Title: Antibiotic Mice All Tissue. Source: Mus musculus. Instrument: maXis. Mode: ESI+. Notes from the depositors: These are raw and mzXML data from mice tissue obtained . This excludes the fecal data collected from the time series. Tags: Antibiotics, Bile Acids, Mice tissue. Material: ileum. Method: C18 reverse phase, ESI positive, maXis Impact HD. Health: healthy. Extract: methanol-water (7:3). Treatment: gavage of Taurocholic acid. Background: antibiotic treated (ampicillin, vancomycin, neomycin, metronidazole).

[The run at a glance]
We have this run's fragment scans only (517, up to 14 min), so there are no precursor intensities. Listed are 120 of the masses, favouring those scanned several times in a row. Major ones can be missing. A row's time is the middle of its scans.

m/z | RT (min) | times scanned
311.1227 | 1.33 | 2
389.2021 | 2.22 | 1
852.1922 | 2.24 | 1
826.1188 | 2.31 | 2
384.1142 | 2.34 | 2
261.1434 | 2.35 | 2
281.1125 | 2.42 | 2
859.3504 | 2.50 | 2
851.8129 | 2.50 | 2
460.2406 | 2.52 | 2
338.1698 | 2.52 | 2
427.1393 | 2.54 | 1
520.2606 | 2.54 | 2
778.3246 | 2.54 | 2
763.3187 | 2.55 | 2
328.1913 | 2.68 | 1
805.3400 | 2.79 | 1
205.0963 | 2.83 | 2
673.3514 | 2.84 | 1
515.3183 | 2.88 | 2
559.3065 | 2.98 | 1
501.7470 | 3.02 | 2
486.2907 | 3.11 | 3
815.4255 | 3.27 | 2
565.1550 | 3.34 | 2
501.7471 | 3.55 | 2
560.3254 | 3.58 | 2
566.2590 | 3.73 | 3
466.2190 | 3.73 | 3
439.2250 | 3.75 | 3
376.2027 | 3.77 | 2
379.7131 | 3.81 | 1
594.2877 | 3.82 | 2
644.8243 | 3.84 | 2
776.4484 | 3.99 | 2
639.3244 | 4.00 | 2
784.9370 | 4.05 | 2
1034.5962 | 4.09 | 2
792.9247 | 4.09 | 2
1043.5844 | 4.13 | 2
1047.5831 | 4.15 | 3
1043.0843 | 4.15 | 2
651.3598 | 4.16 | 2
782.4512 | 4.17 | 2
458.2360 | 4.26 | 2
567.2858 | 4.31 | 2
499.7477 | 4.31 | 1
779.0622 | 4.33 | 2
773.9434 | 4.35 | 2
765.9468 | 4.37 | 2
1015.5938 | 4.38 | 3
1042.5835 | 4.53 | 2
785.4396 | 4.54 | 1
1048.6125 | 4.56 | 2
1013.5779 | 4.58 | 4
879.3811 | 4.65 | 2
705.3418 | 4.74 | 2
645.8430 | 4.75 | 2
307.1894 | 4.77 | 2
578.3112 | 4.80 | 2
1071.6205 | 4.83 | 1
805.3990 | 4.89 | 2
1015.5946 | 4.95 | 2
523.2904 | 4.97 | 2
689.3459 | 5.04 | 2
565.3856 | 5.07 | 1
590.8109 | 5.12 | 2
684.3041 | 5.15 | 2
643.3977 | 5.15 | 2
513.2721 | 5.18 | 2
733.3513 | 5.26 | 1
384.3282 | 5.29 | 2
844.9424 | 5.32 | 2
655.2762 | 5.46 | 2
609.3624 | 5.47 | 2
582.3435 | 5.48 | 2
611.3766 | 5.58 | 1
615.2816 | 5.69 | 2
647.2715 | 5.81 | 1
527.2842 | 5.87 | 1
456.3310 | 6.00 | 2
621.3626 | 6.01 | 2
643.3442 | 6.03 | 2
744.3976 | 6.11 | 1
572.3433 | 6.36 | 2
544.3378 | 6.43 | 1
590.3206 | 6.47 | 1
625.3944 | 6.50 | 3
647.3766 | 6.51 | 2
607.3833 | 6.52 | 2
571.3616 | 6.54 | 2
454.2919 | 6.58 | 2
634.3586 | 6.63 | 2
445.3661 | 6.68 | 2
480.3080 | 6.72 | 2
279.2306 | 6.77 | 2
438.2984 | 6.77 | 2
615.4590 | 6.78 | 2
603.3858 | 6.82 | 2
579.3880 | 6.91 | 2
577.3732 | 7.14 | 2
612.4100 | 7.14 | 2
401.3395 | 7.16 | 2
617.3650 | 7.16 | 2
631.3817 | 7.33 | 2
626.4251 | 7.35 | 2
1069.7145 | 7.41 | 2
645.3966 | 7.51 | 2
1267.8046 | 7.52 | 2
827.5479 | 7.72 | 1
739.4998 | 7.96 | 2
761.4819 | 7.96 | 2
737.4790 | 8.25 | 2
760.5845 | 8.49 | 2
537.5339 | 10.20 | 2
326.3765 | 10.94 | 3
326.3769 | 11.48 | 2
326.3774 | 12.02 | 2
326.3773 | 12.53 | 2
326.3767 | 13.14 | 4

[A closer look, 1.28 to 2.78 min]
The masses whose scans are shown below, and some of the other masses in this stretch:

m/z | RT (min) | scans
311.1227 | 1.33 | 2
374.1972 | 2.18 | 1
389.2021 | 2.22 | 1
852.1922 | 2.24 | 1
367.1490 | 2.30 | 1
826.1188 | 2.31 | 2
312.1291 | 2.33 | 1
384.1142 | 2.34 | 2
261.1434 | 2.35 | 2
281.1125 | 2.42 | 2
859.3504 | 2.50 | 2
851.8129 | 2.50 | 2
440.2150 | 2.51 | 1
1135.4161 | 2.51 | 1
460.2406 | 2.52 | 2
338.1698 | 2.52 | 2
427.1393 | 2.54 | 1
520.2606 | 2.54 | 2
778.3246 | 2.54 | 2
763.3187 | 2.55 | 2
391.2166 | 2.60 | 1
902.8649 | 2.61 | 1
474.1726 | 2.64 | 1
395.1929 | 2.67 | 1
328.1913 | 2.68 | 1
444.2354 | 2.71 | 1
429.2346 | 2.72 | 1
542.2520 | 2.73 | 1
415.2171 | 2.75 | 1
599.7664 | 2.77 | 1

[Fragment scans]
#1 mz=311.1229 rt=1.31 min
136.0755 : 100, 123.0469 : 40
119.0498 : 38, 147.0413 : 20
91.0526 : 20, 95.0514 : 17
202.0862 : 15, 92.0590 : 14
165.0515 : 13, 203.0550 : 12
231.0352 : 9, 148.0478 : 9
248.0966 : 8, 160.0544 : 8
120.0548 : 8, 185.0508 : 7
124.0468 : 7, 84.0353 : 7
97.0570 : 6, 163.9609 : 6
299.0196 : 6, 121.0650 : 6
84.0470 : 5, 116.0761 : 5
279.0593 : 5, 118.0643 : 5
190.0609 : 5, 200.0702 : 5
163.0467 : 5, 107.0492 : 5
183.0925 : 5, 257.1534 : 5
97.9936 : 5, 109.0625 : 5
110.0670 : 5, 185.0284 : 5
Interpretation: Ion C14H19N2O6+, likely [M+H]+ of C14H18N2O6; structure open. Confidence 0.93.
Structure candidates for C14H18N2O6 [M+H]+, most likely first: Glutamyltyrosine, NC(CCC(=O)NC(Cc1ccc(O)cc1)C(=O)O)C(=O)O, p=25%; tyrosylglutamic acid, NC(Cc1ccc(O)cc1)C(=O)NC(CCC(=O)O)C(=O)O, p=22%; not listed, p=53%
Peak assignments: 203.0550: C8H11O6+; 202.0862: C12H12NO2+; 200.0702: C12H10NO2+; 183.0925: C12H11N2+; 136.0755: C8H10NO+; 121.0650: C8H9O+; 119.0498: C8H7O+; 118.0643: C8H8N+; 107.0492: C7H7O+

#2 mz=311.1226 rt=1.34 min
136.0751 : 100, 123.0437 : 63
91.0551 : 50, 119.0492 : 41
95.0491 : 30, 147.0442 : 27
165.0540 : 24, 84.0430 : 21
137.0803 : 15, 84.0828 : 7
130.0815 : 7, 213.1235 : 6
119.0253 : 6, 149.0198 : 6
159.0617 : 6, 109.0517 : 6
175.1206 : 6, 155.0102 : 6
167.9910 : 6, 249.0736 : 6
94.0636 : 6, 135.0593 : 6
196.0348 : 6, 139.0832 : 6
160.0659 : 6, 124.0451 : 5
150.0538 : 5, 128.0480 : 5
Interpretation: [M+H]+ of C14H18N2O6, probably Glutamyltyrosine, NC(CCC(=O)NC(Cc1ccc(O)cc1)C(=O)O)C(=O)O. Confidence 0.88. Class: Carboxylic acids and derivatives.
Structure candidates for C14H18N2O6 [M+H]+, most likely first: Glutamyltyrosine, NC(CCC(=O)NC(Cc1ccc(O)cc1)C(=O)O)C(=O)O, p=88%; not listed, p=12%
Peak assignments: 249.0736: C13H13O5+ (CH6N2O lost); 213.1235: C10H17N2O3+ (C4H2O3 lost); 165.0540: C9H9O3+ (piece *C(Cc1ccc(O)cc1)C(=O)O); 150.0538: C8H8NO2+; 149.0198: C3H5N2O5+; 147.0442: C9H7O2+; 136.0751: C8H10NO+ tyrosine immonium; 128.0480: C9H6N+; 123.0437: C7H7O2+; 119.0492: C8H7O+; 95.0491: C6H7O+ (piece *c1ccc(O)cc1); 91.0551: C7H7+ benzyl/tropylium; 84.0430: C4H6NO+

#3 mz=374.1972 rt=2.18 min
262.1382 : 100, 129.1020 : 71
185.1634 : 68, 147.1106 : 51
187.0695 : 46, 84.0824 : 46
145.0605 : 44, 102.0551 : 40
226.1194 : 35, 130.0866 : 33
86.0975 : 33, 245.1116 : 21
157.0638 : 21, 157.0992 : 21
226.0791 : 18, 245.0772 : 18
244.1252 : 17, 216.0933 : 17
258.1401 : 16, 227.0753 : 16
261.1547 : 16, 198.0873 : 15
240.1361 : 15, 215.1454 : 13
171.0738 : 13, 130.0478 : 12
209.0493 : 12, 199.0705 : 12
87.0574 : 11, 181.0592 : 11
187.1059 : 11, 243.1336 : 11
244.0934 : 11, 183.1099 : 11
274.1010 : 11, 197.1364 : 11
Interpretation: By mass alone: 130.0866 C6H12NO2+, 102.0551 C4H8NO2+. No confident formula. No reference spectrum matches.

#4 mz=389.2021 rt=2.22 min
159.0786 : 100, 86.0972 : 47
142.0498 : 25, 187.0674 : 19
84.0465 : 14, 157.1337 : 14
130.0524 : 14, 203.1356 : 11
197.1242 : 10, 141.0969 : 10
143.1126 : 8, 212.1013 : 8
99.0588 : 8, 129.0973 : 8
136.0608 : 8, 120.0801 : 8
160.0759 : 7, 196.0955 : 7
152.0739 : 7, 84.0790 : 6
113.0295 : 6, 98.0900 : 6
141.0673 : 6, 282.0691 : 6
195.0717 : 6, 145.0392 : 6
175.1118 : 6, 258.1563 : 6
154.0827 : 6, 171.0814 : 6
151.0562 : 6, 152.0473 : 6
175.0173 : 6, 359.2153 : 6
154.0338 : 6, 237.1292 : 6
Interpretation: Ion formula probably C16H29N4O7+. Confidence 0.52.
Peak assignments: 212.1013: C9H14N3O3+; 197.1242: C5H17N4O4+; 196.0955: C10H14NO3+; 195.0717: C4H11N4O5+; 175.1118: C12H15O+; 160.0759: C10H10NO+; 159.0786: C9H9N3+•; 157.1337: C8H17N2O+; 154.0827: C3H12N3O4+; 154.0338: C3H8NO6+; 145.0392: C8H5N2O+; 142.0498: C6H8NO3+; 136.0608: C4H10NO4+; 130.0524: C8H6N2+•; 120.0801: C8H10N+; 86.0972: C5H12N+

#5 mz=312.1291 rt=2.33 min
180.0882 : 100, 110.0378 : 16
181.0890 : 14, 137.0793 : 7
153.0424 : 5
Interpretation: [M+H]+ of C12H17N5O5. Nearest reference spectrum N2,N2-Dimethylguanosine, CN(C)c1nc(=O)c2ncn(C3OC(CO)C(O)C3O)c2[nH]1; the fit is partial, so an isomer is as likely. (Nucleosides, nucleotides, and analogues / Purine nucleosides).
Peak assignments: 180.0882: C7H10N5O+

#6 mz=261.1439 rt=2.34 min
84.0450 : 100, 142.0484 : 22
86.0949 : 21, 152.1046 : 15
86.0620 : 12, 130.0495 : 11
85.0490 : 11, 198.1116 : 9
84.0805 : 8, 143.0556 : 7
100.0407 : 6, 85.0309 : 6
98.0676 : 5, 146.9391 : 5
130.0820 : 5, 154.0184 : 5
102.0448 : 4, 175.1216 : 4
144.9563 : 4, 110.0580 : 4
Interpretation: Ion C11H21N2O5+, likely [M+H]+ of C11H20N2O5; structure open. A better scan would help confirm this. Confidence 0.76.
Peak assignments: 198.1116: C10H16NO3+ (CH5NO2 lost); 142.0484: C6H8NO3+; 130.0495: C5H8NO3+; 84.0805: C5H10N+; 84.0450: C4H6NO+

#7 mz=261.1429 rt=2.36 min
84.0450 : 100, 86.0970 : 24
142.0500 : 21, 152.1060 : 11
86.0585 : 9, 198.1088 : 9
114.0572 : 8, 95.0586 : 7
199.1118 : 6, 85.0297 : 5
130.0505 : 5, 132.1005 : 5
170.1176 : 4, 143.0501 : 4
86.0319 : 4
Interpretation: Likely gamma-Glutamylleucine, CC(C)CC(NC(=O)CCC(N)C(=O)O)C(=O)O or a close isomer (C11H20N2O5, [M+H]+). Confidence 0.89. Class: Carboxylic acids and derivatives.
Structure candidates for C11H20N2O5 [M+H]+, most likely first: gamma-Glutamylleucine, CC(C)CC(NC(=O)CCC(N)C(=O)O)C(=O)O, p=46%; gamma-Glu-Ile, CCC(C)C(NC(=O)CCC(N)C(=O)O)C(=O)O, p=5%; CC(C)CC(NC(CCC(N)=O)C(=O)O)C(=O)O, p=4%; Glu-Leu, CC(C)CC(NC(=O)C(N)CCC(=O)O)C(=O)O, p=3%; not listed, p=42%
Peak assignments: 170.1176: C9H16NO2+ (C2H5NO3 lost); 152.1060: C9H14NO+; 142.0500: C6H8NO3+; 132.1005: C6H14NO2+; 130.0505: C5H8NO3+; 86.0970: C5H12N+; 84.0450: C4H6NO+

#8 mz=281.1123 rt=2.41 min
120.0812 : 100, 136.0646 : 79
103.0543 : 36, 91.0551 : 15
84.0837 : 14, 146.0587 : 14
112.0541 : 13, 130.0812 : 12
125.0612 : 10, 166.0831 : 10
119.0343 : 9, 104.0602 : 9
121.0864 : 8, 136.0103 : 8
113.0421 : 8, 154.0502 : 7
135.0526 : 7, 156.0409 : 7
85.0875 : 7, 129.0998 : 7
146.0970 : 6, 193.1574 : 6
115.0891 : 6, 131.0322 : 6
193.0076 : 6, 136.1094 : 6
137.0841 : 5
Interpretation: Ion formula probably C13H17N2O5+. Confidence 0.54. Class: Carboxylic acids and derivatives.
Structure candidates for C13H16N2O5 [M+H]+, most likely first: H-phe-asp-oh, NC(Cc1ccccc1)C(=O)NC(CC(=O)O)C(=O)O, p=34%; Asp-Phe, NC(CC(=O)O)C(=O)NC(Cc1ccccc1)C(=O)O, p=4%; not listed, p=62%
Peak assignments: 154.0502: C7H8NO3+; 146.0970: C10H12N+; 146.0587: C9H8NO+; 120.0812: C8H10N+; 119.0343: C4H7O4+; 103.0543: C8H7+; 91.0551: C7H7+

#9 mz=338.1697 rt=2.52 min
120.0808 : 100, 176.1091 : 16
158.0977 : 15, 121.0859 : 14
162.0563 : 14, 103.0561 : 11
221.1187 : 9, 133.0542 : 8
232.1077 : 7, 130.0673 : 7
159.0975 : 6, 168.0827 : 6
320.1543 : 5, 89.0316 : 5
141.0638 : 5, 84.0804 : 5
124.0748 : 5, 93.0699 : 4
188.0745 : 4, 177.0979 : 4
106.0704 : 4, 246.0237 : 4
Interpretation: Ion formula probably C16H24N3O5+. Confidence 0.52.
Peak assignments: 232.1077: C12H14N3O2+; 124.0748: C7H10NO+; 120.0808: C8H10N+; 93.0699: C7H9+; 84.0804: C5H10N+

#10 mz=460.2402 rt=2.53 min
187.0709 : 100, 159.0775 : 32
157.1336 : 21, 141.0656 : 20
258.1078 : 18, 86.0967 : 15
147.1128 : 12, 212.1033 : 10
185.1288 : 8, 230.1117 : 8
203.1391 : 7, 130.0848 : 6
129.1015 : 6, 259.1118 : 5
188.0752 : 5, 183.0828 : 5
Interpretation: Ion C19H34N5O8+, likely [M+H]+ of C19H33N5O8; structure open. Confidence 0.80.
Peak assignments: 258.1078: C10H16N3O5+; 230.1117: C9H16N3O4+; 212.1033: C9H14N3O3+; 203.1391: C9H19N2O3+; 187.0709: C7H11N2O4+; 185.1288: C9H17N2O2+; 159.0775: C9H9N3+•; 157.1336: C8H17N2O+; 147.1128: C6H15N2O2+; 141.0656: C6H9N2O2+; 129.1015: C6H13N2O+; 86.0967: C5H12N+

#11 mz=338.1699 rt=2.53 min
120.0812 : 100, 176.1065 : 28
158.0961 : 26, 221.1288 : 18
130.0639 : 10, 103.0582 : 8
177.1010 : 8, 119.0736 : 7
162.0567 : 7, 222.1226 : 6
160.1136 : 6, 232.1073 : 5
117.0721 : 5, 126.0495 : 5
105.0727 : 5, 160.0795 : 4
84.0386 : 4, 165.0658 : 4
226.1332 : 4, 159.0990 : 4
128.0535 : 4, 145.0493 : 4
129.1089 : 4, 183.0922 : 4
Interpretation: By mass alone: 158.0961 C11H12N+, 120.0812 C8H10N+. Commonly read as 120.0812 (phenylalanine immonium), though other structures fit. Formula candidates: C16H24N3O5+, score 0.34. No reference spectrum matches.

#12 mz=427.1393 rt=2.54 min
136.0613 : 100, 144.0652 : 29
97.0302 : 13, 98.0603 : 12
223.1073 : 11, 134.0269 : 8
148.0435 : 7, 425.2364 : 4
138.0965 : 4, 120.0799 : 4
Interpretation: Ion C16H23N6O6S+, likely [M+H]+ of C16H22N6O6S; structure open. Confidence 0.90. Class: 5'-deoxyribonucleosides.
Structure candidates for C16H22N6O6S [M+H]+, most likely first: CC(=O)NC(CCSCC1OC(n2cnc3c(N)ncnc32)C(O)C1O)C(=O)O (in silico), p=21%; not listed, p=79%
Peak assignments: 223.1073: C11H15N2O3+; 148.0435: C5H10NO2S+; 144.0652: C6H10NO3+; 134.0269: C4H8NO2S+; 120.0799: C8H10N+; 98.0603: C5H8NO+

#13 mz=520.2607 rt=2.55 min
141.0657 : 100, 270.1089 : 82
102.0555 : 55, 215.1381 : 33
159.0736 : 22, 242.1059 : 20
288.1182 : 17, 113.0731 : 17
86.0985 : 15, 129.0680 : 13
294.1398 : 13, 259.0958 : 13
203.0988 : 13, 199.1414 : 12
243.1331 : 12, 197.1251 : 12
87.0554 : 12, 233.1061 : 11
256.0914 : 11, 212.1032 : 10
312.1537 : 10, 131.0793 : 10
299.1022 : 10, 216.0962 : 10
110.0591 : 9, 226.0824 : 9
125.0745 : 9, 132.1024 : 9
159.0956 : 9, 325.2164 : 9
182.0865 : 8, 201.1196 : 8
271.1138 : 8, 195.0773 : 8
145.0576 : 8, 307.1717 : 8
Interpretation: Ion C21H38N5O10+, likely [M+H]+ of C21H37N5O10; structure open. Confidence 0.77.
Peak assignments: 312.1537: C14H22N3O5+; 294.1398: C9H20N5O6+; 288.1182: C11H18N3O6+; 270.1089: C11H16N3O5+; 256.0914: C10H14N3O5+; 243.1331: C11H19N2O4+; 242.1059: C14H14N2O2+•; 233.1061: C16H13N2+; 226.0824: C9H12N3O4+; 216.0962: C8H14N3O4+; 215.1381: C10H19N2O3+; 212.1032: C9H14N3O3+; 197.1251: C5H17N4O4+; 195.0773: C9H11N2O3+; 141.0657: C6H9N2O2+; 132.1024: C6H14NO2+; 110.0591: C6H8NO+; 102.0555: C4H8NO2+; 87.0554: C3H7N2O+

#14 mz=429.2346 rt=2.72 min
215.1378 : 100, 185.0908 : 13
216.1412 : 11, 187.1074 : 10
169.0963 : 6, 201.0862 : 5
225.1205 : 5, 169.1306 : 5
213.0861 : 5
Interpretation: Ion C19H33N4O7+, likely [M+H]+ of C19H32N4O7; structure open. Confidence 0.96.
Structure candidates for C19H32N4O7 [M+H]+, most likely first: CC(C)C(N)C(=O)NC(CC(=O)O)C(=O)N1CCCC1C(=O)NC(C(=O)O)C(C)C (in silico), p=16%; not listed, p=84%
Peak assignments: 215.1378: C10H19N2O3+; 213.0861: C9H13N2O4+; 201.0862: C8H13N2O4+; 187.1074: C8H15N2O3+; 185.0908: C8H13N2O3+; 169.0963: C8H13N2O2+

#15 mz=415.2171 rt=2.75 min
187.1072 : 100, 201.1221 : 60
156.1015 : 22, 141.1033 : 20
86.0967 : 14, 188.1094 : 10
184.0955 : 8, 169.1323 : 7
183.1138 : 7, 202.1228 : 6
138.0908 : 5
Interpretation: Ion C18H31N4O7+, likely [M+H]+ of C18H30N4O7; structure open. Confidence 0.95. Class: Polypeptides.
Structure candidates for C18H30N4O7 [M+H]+, most likely first: CCC(C)C(NC(=O)C(N)CC(=O)O)C(=O)N1CCCC1C(=O)NC(C)C(=O)O (in silico), p=8%; CC(C)CC(NC(=O)C(N)CC(=O)O)C(=O)N1CCCC1C(=O)NC(C)C(=O)O (in silico), p=4%; not listed, p=88%
Peak assignments: 201.1221: C9H17N2O3+; 187.1072: C8H15N2O3+; 184.0955: C9H14NO3+; 183.1138: C9H15N2O2+; 169.1323: C9H17N2O+; 156.1015: C8H14NO2+; 138.0908: C8H12NO+; 86.0967: C5H12N+

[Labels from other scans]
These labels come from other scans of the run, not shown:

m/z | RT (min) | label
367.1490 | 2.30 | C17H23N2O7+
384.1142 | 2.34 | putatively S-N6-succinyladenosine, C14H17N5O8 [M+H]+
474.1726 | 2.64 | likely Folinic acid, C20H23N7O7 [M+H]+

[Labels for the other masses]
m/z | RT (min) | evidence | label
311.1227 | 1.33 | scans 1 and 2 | likely Glutamyltyrosine, C14H18N2O6 [M+H]+
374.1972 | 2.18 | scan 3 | unknown
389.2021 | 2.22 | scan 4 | tentatively C16H29N4O7+
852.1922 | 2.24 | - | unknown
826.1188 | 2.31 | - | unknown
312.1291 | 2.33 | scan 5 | tentatively N2,N2-Dimethylguanosine or an isomer, C12H17N5O5 [M+H]+
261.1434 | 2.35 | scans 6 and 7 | likely gamma-Glutamylleucine or an isomer, C11H20N2O5 [M+H]+
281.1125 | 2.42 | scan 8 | tentatively C13H17N2O5+
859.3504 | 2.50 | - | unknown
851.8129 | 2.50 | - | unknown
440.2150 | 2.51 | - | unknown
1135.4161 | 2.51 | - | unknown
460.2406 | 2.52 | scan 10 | probably C19H33N5O8 [M+H]+
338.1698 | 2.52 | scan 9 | tentatively C16H24N3O5+
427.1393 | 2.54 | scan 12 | probably C16H22N6O6S [M+H]+
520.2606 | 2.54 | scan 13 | probably C21H37N5O10 [M+H]+
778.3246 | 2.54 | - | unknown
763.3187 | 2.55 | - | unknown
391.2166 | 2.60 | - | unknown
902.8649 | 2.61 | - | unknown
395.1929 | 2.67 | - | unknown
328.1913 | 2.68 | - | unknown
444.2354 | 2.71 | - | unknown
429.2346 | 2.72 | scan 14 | probably C19H32N4O7 [M+H]+
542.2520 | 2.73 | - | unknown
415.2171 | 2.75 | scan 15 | probably C18H30N4O7 [M+H]+
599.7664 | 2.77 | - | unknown